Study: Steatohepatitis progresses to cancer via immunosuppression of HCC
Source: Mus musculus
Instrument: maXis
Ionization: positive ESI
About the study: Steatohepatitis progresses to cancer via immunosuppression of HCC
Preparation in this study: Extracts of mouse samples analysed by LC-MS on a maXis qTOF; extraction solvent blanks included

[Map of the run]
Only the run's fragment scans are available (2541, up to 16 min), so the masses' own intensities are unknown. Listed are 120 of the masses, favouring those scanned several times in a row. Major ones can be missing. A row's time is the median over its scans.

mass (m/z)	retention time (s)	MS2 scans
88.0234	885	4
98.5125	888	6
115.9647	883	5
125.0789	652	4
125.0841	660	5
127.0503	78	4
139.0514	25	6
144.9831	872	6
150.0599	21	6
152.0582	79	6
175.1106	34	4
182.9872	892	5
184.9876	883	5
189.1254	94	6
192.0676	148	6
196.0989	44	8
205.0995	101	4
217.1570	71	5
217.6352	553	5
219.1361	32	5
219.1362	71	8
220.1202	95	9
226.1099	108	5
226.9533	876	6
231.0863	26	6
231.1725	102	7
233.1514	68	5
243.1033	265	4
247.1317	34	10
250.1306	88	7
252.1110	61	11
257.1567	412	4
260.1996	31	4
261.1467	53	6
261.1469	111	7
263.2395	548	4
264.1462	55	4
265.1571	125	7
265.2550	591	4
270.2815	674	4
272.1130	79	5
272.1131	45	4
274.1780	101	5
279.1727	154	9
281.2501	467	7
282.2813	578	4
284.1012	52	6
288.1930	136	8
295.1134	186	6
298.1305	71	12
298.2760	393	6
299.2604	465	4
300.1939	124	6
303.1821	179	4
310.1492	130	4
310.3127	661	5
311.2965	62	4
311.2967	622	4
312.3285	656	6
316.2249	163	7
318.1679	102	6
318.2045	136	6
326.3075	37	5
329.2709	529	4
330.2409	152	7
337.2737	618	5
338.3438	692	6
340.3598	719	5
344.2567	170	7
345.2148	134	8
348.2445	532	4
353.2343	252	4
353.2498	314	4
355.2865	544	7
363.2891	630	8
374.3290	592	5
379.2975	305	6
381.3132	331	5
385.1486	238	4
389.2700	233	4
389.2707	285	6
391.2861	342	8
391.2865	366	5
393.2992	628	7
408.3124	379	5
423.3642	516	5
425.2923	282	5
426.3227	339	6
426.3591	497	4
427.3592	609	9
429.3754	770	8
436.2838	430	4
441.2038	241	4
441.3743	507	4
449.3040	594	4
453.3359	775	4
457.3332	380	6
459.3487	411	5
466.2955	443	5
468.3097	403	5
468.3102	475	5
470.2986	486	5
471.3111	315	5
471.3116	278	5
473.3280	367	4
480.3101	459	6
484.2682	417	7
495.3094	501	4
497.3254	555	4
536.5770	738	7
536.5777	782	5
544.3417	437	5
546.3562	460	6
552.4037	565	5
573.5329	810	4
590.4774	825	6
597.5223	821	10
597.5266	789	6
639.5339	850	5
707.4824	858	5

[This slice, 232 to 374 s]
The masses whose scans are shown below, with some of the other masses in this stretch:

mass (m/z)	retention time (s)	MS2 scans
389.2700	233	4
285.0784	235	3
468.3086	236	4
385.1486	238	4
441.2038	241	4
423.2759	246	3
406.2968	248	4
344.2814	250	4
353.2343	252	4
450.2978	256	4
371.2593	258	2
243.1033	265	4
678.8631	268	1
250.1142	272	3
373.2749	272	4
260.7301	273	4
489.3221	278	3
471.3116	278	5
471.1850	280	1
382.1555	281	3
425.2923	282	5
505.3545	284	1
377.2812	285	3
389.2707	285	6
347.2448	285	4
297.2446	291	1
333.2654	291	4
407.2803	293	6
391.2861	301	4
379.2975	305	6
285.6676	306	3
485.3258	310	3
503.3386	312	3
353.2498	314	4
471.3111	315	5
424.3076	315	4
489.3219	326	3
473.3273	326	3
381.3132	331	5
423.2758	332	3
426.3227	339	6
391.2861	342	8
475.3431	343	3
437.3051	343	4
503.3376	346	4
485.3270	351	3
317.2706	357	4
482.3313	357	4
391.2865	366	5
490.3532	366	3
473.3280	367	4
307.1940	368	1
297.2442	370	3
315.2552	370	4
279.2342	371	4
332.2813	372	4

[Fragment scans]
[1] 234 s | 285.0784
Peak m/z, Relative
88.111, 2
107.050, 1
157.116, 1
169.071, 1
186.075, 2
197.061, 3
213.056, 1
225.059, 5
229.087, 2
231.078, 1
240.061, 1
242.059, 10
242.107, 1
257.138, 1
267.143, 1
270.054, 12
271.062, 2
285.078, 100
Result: Ion C16H13O5+, likely [M+H]+ of C16H12O5; structure open. Class: Flavonoids.
Annotated peaks:
- 285.078 precursor
- 271.062 C15H11O5+ (loss of CH2)
- 229.087 C14H13O3+ (loss of C2O2)
- 213.056 C13H9O3+ (loss of C3H4O2)
- 197.061 C13H9O2+ (loss of C3H4O3)
- 107.050 C7H7O+

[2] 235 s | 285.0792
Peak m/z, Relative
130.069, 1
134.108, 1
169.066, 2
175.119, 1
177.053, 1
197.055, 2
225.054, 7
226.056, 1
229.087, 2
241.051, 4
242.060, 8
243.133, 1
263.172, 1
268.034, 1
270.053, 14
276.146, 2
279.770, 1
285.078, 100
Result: Ion C16H13O5+, likely [M+H]+ of C16H12O5; structure open. Class: Flavonoids.
Chance of each structure:
- Glycitein, COc1cc2c(=O)c(-c3ccc(O)cc3)coc2cc1O as [M+H]+: 7%
- 2-(3-hydroxy-4-methoxyphenyl)chromenylium-5,7-diol, COc1ccc(-c2ccc3c(O)cc(O)cc3[o+]2)cc1O as [M]+: 5%
- biochanin A, COc1ccc(-c2coc3cc(O)cc(O)c3c2=O)cc1 as [M+H]+: 4%
- 2-(4-hydroxy-3-methoxyphenyl)chromenylium-5,7-diol, COc1cc(-c2ccc3c(O)cc(O)cc3[o+]2)ccc1O as [M]+: 3%
- something else: 81%
Annotated peaks:
- 285.078 precursor
- 241.051 C14H9O4+ (loss of C2H4O)
- 229.087 C14H13O3+ (loss of C2O2)
- 225.054 C14H9O3+ (loss of C2H4O2)
- 169.066 C12H9O+

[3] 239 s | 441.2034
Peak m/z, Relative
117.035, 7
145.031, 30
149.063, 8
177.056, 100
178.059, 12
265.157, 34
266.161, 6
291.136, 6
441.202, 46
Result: Level 3: C24H28N2O6 | [M+H]+ | Diferuloyl putrescine or isomer | COc1cc(C=CC(=O)NCCCCNC(=O)C=Cc2ccc(O)c(OC)c2)ccc1O. Belongs to Benzenoids / Phenols.
Annotated peaks:
- 441.202 precursor
- 291.136 C15H19N2O4+
- 265.157 C14H21N2O3+
- 177.056 C10H9O3+
- 145.031 C9H5O2+
- 117.035 C8H5O+

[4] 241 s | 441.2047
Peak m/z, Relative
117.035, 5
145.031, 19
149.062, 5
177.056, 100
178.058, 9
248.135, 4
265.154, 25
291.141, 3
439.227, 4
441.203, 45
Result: Level 3: C24H28N2O6 | [M+H]+ | Diferuloyl putrescine or isomer | COc1cc(C=CC(=O)NCCCCNC(=O)C=Cc2ccc(O)c(OC)c2)ccc1O. Compound class: Benzenoids / Phenols.
Annotated peaks:
- 441.203 precursor
- 291.141 C20H19O2+
- 265.154 C14H21N2O3+
- 177.056 C10H9O3+
- 149.062 C9H9O2+
- 145.031 C9H5O2+
- 117.035 C8H5O+

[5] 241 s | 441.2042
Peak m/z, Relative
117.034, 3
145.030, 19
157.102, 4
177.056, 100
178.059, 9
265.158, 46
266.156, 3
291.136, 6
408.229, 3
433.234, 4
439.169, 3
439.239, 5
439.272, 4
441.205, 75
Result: C24H28N2O6, [M+H]+: Diferuloyl putrescine or an isomer (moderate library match). COc1cc(C=CC(=O)NCCCCNC(=O)C=Cc2ccc(O)c(OC)c2)ccc1O. Class: Benzenoids / Phenols.
Annotated peaks:
- 441.205 precursor
- 291.136 C15H19N2O4+
- 266.156 C18H20NO+
- 177.056 C10H9O3+
- 145.030 C9H5O2+
- 117.034 C8H5O+

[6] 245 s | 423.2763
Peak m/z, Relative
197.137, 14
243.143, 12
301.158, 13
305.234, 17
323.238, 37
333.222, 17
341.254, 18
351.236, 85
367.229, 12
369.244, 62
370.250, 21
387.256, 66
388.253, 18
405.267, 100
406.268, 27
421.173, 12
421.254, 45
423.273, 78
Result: Ion C24H39O6+, likely [M+H]+ of C24H38O6; structure open. Class: Steroids and steroid derivatives.
Chance of each structure for C24H38O6 [M+H]+:
- CC(CCC(=O)O)C1CCC2C3C(O)CC4CC(O)CCC4(C)C3C(=O)C(O)C12C: 20%
- CC(CCC(=O)O)C1CCC2C3C(O)CC4CC(O)CCC4(C)C3(O)CC(=O)C12C: 8%
- CC(CCC(=O)O)C1CCC2C3C(=O)C(O)C4CC(O)CCC4(C)C3CC(O)C12C: 7%
- something else: 65%
Annotated peaks:
- 423.273 precursor
- 405.267 C24H37O5+ (loss of H2O)
- 387.256 C24H35O4+ (loss of 2 H2O)
- 369.244 C24H33O3+ (loss of 3 H2O)
- 351.236 C24H31O2+
- 333.222 C24H29O+
- 323.238 C23H31O+
- 305.234 C16H33O5+

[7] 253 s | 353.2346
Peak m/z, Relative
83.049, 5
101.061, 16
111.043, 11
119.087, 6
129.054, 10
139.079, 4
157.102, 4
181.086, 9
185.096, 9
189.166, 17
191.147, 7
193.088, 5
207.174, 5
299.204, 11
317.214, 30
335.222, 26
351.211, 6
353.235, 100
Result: The ion is C20H33O5+.
Annotated peaks:
- 353.235 precursor
- 335.222 C20H31O4+ (loss of H2O)
- 317.214 C20H29O3+ (loss of 2 H2O)
- 299.204 C20H27O2+ (loss of 3 H2O)
- 207.174 C14H23O+
- 193.088 C11H13O3+
- 189.166 C14H21+
- 185.096 C13H13O+
- 181.086 C10H13O3+
- 157.102 C12H13+
- 129.054 C6H9O3+
- 119.087 C9H11+
- 111.043 C6H7O2+
- 101.061 C5H9O2+
- 83.049 C5H7O+

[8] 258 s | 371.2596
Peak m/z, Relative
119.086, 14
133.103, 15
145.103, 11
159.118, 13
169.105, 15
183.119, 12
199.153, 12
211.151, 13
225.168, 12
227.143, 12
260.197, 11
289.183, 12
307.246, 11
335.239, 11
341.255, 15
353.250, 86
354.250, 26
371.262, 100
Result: The ion is C24H35O3+.
Annotated peaks:
- 371.262 precursor
- 353.250 C24H33O2+ (loss of H2O)
- 335.239 C24H31O+ (loss of 2 H2O)
- 307.246 C23H31+ (loss of CH2O2 + H2O)
- 289.183 C18H25O3+ (loss of C6H10)
- 227.143 C16H19O+
- 211.151 C16H19+
- 183.119 C14H15+
- 159.118 C12H15+
- 145.103 C11H13+
- 133.103 C10H13+
- 119.086 C9H11+

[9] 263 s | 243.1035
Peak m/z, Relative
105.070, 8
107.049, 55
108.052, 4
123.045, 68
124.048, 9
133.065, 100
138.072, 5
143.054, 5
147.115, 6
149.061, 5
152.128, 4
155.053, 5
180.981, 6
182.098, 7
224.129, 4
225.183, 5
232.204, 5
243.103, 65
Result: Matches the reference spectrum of Equol. Formula C15H14O3, ion [M+H]+, structure Oc1ccc(C2COc3cc(O)ccc3C2)cc1. Compound class: Isoflavonoids.
Annotated peaks:
- 243.103 precursor
- 149.061 C9H9O2+ from *C1COc2cc(O)ccc2C1
- 133.065 C9H9O+
- 123.045 C7H7O2+
- 107.049 C7H7O+ hydroxybenzyl
- 105.070 C8H9+

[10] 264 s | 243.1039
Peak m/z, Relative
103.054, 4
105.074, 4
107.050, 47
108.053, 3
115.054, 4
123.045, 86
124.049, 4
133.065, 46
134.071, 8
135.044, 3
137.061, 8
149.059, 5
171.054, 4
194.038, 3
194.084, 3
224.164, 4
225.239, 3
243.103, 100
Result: C15H14O3, seen as [M+H]+. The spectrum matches Equol, Oc1ccc(C2COc3cc(O)ccc3C2)cc1 (MSI level 2). Class: Phenylpropanoids and polyketides > Isoflavonoids.
Annotated peaks:
- 243.103 precursor
- 149.059 C9H9O2+ from *C1COc2cc(O)ccc2C1
- 137.061 C8H9O2+
- 135.044 C8H7O2+
- 133.065 C9H9O+
- 123.045 C7H7O2+
- 107.050 C7H7O+ hydroxybenzyl

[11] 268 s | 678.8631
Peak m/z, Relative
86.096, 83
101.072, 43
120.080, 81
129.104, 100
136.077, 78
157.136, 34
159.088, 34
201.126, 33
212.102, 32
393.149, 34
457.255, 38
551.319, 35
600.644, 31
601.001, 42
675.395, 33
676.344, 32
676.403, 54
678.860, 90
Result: Fragments with one fitting formula: 101.072 C4H9N2O+, 86.096 C5H12N+.

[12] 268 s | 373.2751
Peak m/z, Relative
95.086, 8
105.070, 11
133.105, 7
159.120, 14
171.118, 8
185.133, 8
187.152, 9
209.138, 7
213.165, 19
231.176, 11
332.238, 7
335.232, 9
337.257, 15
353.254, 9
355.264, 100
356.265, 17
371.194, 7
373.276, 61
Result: The ion is C24H37O3+. Class: Steroids and steroid derivatives.
Annotated peaks:
- 373.276 precursor
- 355.264 C24H35O2+ (loss of H2O)
- 337.257 C24H33O+ (loss of 2 H2O)
- 231.176 C16H23O+
- 213.165 C16H21+
- 185.133 C14H17+
- 171.118 C13H15+
- 105.070 C8H9+
- 95.086 C7H11+

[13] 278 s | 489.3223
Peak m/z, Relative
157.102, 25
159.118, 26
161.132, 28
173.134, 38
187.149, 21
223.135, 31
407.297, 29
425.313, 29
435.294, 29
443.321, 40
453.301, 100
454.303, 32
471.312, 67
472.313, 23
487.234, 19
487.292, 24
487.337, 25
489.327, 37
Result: The ion is C29H45O6+.
Chance of each structure for C29H44O6 [M+H]+:
- CC1(C)CCC2(C(=O)O)CCC3=C(CCC4C3(C)CCC3C4(C)CC(O)C(O)C3(C)C(=O)O)C2C1: 12%
- something else: 88%
Annotated peaks:
- 489.327 precursor
- 471.312 C29H43O5+ (loss of H2O)
- 453.301 C29H41O4+ (loss of 2 H2O)
- 443.321 C28H43O4+ (loss of CH2O2)
- 435.294 C29H39O3+ (loss of 3 H2O)
- 407.297 C28H39O2+
- 223.135 C13H19O3+
- 187.149 C14H19+
- 173.134 C13H17+
- 161.132 C12H17+
- 159.118 C12H15+
- 157.102 C12H13+

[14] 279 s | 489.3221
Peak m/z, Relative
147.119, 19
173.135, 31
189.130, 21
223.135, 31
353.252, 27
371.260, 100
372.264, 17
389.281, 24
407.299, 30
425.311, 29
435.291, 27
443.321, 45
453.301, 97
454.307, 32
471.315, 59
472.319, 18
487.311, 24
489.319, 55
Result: The ion is C29H45O6+.
Annotated peaks:
- 489.319 precursor
- 471.315 C29H43O5+ (loss of H2O)
- 453.301 C29H41O4+ (loss of 2 H2O)
- 443.321 C28H43O4+ (loss of CH2O2)
- 435.291 C29H39O3+ (loss of 3 H2O)
- 425.311 C28H41O3+ (loss of CH2O2 + H2O)
- 407.299 C28H39O2+
- 389.281 C28H37O+
- 371.260 C24H35O3+
- 353.252 C24H33O2+
- 223.135 C13H19O3+
- 189.130 C13H17O+
- 173.135 C13H17+
- 147.119 C11H15+

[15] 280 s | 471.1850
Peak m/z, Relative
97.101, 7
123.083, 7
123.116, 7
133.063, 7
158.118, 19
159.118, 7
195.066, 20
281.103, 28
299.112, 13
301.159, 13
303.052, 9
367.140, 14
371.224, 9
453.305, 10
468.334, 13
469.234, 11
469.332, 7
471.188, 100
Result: Fragments with one fitting formula: 123.083 C8H11O+, 97.101 C7H13+.

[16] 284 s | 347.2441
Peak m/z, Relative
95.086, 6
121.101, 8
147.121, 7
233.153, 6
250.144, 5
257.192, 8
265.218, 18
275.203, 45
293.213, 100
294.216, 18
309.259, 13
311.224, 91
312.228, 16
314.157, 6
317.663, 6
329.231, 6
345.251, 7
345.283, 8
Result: Ion C18H35O6+, likely [M+H]+ of C18H34O6; structure open. Class: Fatty Acyls.
Chance of each structure for C18H34O6 [M+H]+:
- Phloionic acid, O=C(O)CCCCCCCC(O)C(O)CCCCCCCC(=O)O: 46%
- 13-(2,3-dihydroxycyclopentyl)-6,7-dihydroxytridecanoic acid, O=C(O)CCCCC(O)C(O)CCCCCCC1CCC(O)C1O: 3%
- something else: 51%
Annotated peaks:
- 329.231 C18H33O5+ (loss of H2O)
- 311.224 C18H31O4+ (loss of 2 H2O)
- 293.213 C18H29O3+ (loss of 3 H2O)
- 275.203 C18H27O2+
- 265.218 C17H29O2+
- 257.192 C18H25O+
- 233.153 C15H21O2+
- 121.101 C9H13+
- 95.086 C7H11+

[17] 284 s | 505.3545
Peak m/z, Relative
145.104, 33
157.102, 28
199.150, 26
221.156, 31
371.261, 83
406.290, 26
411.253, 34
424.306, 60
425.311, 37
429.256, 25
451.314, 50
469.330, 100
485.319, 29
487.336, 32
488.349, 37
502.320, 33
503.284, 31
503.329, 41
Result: Best ion formula, uncertain: C30H49O6+.
Annotated peaks:
- 469.330 C30H45O4+ (loss of 2 H2O)
- 425.311 C28H41O3+
- 371.261 C24H35O3+
- 221.156 C14H21O2+
- 199.150 C15H19+
- 157.102 C12H13+

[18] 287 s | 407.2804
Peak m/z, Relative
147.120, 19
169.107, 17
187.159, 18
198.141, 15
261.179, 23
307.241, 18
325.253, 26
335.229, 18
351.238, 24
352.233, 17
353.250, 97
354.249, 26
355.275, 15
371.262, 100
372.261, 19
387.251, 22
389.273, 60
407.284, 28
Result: The ion is C24H39O5+. Class: Steroids and steroid derivatives.
Chance of each structure for C24H38O5 [M+H]+:
- 3alpha,12beta-Dihydroxy-11-oxo-5beta-cholan-24-oic Acid, CC(CCC(=O)O)C1CCC2C3CCC4CC(O)CCC4(C)C3C(=O)C(O)C12C: 4%
- 3alpha,9alpha-Dihydroxy-11-oxo-5beta-cholan-24-oic Acid, CC(CCC(=O)O)C1CCC2C3CCC4CC(O)CCC4(C)C3(O)C(=O)CC12C: 3%
- CC1CC(=O)C(C)(CCC(=O)O)C2CCC3(C)C(C(C)CCC(=O)O)CCC3C12: 3%
- something else: 90%
Annotated peaks:
- 407.284 precursor
- 389.273 C24H37O4+ (loss of H2O)
- 371.262 C24H35O3+ (loss of 2 H2O)
- 353.250 C24H33O2+ (loss of 3 H2O)
- 325.253 C23H33O+
- 307.241 C23H31+

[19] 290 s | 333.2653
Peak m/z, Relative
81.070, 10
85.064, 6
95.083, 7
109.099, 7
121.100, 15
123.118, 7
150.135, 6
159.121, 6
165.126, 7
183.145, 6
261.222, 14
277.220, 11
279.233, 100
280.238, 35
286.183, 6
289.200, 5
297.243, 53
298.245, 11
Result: Ion C18H37O5+, likely [M+H]+ of C18H36O5; structure open. Class: Fatty Acyls.
Annotated peaks:
- 297.243 C18H33O3+ (loss of 2 H2O)
- 289.200 C15H29O5+ (loss of C3H8)
- 279.233 C18H31O2+ (loss of 3 H2O)
- 261.222 C18H29O+
- 123.118 C9H15+
- 121.100 C9H13+
- 85.064 C5H9O+
- 81.070 C6H9+

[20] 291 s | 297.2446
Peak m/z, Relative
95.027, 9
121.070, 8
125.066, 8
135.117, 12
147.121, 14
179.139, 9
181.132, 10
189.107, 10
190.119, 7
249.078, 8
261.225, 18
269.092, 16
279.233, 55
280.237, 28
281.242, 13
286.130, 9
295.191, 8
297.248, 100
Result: Elutes with scan 19, and together they fit one molecule, C18H36O5, as [M+H]+ there and [M+H-2H2O]+ here. Going by this scan only: Precursor loses H2O to 279.233, 2 H2O to 261.225.

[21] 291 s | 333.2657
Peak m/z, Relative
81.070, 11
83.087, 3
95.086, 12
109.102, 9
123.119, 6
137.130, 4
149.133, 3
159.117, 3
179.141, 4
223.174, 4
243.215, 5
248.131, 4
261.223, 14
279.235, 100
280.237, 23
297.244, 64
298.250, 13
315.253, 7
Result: Ion C18H37O5+, likely [M+H]+ of C18H36O5; structure open. Class: Fatty Acyls.
Annotated peaks:
- 315.253 C18H35O4+ (loss of H2O)
- 297.244 C18H33O3+ (loss of 2 H2O)
- 279.235 C18H31O2+ (loss of 3 H2O)
- 261.223 C18H29O+
- 109.102 C8H13+
- 95.086 C7H11+
- 81.070 C6H9+

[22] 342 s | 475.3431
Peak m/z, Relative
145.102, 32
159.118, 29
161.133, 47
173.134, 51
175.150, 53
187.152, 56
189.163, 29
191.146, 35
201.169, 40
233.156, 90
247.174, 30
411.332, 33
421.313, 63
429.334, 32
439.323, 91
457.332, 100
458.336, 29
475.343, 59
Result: The ion is C29H47O5+. A better scan would help confirm this.
Annotated peaks:
- 475.343 precursor
- 457.332 C29H45O4+ (loss of H2O)
- 439.323 C29H43O3+ (loss of 2 H2O)
- 429.334 C28H45O3+ (loss of CH2O2)
- 421.313 C29H41O2+ (loss of 3 H2O)
- 411.332 C28H43O2+ (loss of CH2O2 + H2O)
- 233.156 C15H21O2+
- 191.146 C13H19O+
- 189.163 C14H21+
- 175.150 C13H19+
- 173.134 C13H17+
- 161.133 C12H17+
- 159.118 C12H15+
- 145.102 C11H13+

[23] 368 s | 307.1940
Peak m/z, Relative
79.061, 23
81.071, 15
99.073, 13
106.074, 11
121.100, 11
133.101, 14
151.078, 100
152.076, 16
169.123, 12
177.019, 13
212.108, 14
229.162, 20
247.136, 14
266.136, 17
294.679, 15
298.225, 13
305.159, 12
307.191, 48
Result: Best ion formula, uncertain: C18H27O4+. A better scan would help confirm this.
Annotated peaks:
- 307.191 precursor
- 247.136 C15H19O3+ (loss of C3H8O)
- 229.162 C16H21O+ (loss of C2H6O3)
- 169.123 C10H17O2+
- 151.078 C9H11O2+
- 133.101 C10H13+
- 81.071 C6H9+

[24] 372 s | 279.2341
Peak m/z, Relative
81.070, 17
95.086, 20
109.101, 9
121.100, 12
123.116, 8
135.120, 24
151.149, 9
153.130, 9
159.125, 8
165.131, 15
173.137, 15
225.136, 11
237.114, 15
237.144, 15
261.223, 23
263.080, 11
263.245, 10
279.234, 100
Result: The ion is C18H31O2+. May be an in-source fragment.

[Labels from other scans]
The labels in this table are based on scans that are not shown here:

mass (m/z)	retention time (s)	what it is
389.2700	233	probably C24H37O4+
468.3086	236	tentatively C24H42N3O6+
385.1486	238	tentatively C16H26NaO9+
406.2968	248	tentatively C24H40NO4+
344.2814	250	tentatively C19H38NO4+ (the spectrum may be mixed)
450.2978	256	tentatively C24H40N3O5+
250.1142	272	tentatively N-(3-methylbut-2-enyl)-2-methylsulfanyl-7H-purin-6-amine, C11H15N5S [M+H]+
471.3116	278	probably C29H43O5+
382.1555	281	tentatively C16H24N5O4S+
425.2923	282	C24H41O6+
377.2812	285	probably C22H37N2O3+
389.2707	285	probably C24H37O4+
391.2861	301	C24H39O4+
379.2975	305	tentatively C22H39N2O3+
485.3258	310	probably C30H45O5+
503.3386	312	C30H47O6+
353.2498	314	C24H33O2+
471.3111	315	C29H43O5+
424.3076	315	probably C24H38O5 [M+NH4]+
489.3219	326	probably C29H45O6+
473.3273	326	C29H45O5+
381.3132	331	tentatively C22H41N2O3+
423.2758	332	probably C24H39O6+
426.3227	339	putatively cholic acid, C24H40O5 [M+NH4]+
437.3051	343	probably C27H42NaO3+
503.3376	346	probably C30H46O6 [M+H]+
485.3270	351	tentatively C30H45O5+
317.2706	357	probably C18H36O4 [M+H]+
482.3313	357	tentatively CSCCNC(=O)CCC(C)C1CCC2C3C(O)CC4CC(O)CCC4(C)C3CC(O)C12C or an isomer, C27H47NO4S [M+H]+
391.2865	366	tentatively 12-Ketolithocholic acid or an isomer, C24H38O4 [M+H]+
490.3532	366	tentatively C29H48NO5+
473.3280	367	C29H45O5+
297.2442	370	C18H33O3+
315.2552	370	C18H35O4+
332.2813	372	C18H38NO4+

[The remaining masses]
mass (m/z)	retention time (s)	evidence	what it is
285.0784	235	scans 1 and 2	probably C16H12O5 [M+H]+
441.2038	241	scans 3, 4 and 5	tentatively Diferuloyl putrescine or an isomer, C24H28N2O6 [M+H]+
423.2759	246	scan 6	probably C24H38O6 [M+H]+
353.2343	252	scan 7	C20H33O5+
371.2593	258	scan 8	C24H35O3+
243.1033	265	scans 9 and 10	putatively Equol, C15H14O3 [M+H]+
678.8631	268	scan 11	unknown
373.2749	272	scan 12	C24H37O3+
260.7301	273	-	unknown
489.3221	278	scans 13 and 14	C29H45O6+
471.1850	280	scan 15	unknown
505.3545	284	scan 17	tentatively C30H49O6+
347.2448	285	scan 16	probably C18H34O6 [M+H]+
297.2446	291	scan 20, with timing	probably [M+H-2H2O]+ of the molecule that gives 333.2654 (C18H36O5)
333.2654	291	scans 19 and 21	probably C18H36O5 [M+H]+
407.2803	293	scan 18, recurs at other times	C24H39O5+ (perhaps background, or a peak's tail)
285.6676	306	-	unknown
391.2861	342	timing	probably [M+H-H2O]+ of the molecule that gives 426.3227 (putatively cholic acid)
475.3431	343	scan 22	probably C29H47O5+
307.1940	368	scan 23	tentatively C18H27O4+
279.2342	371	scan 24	probably C18H31O2+

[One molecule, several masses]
- At 291 s, 2 masses probably come from one molecule, C18H36O5: 333.2654 [M+H]+ and 297.2446 [M+H-2H2O]+.
- At 339 s, 2 masses probably come from one molecule, putatively cholic acid (C24H40O5): 426.3227 [M+NH4]+ and 391.2861 [M+H-H2O]+.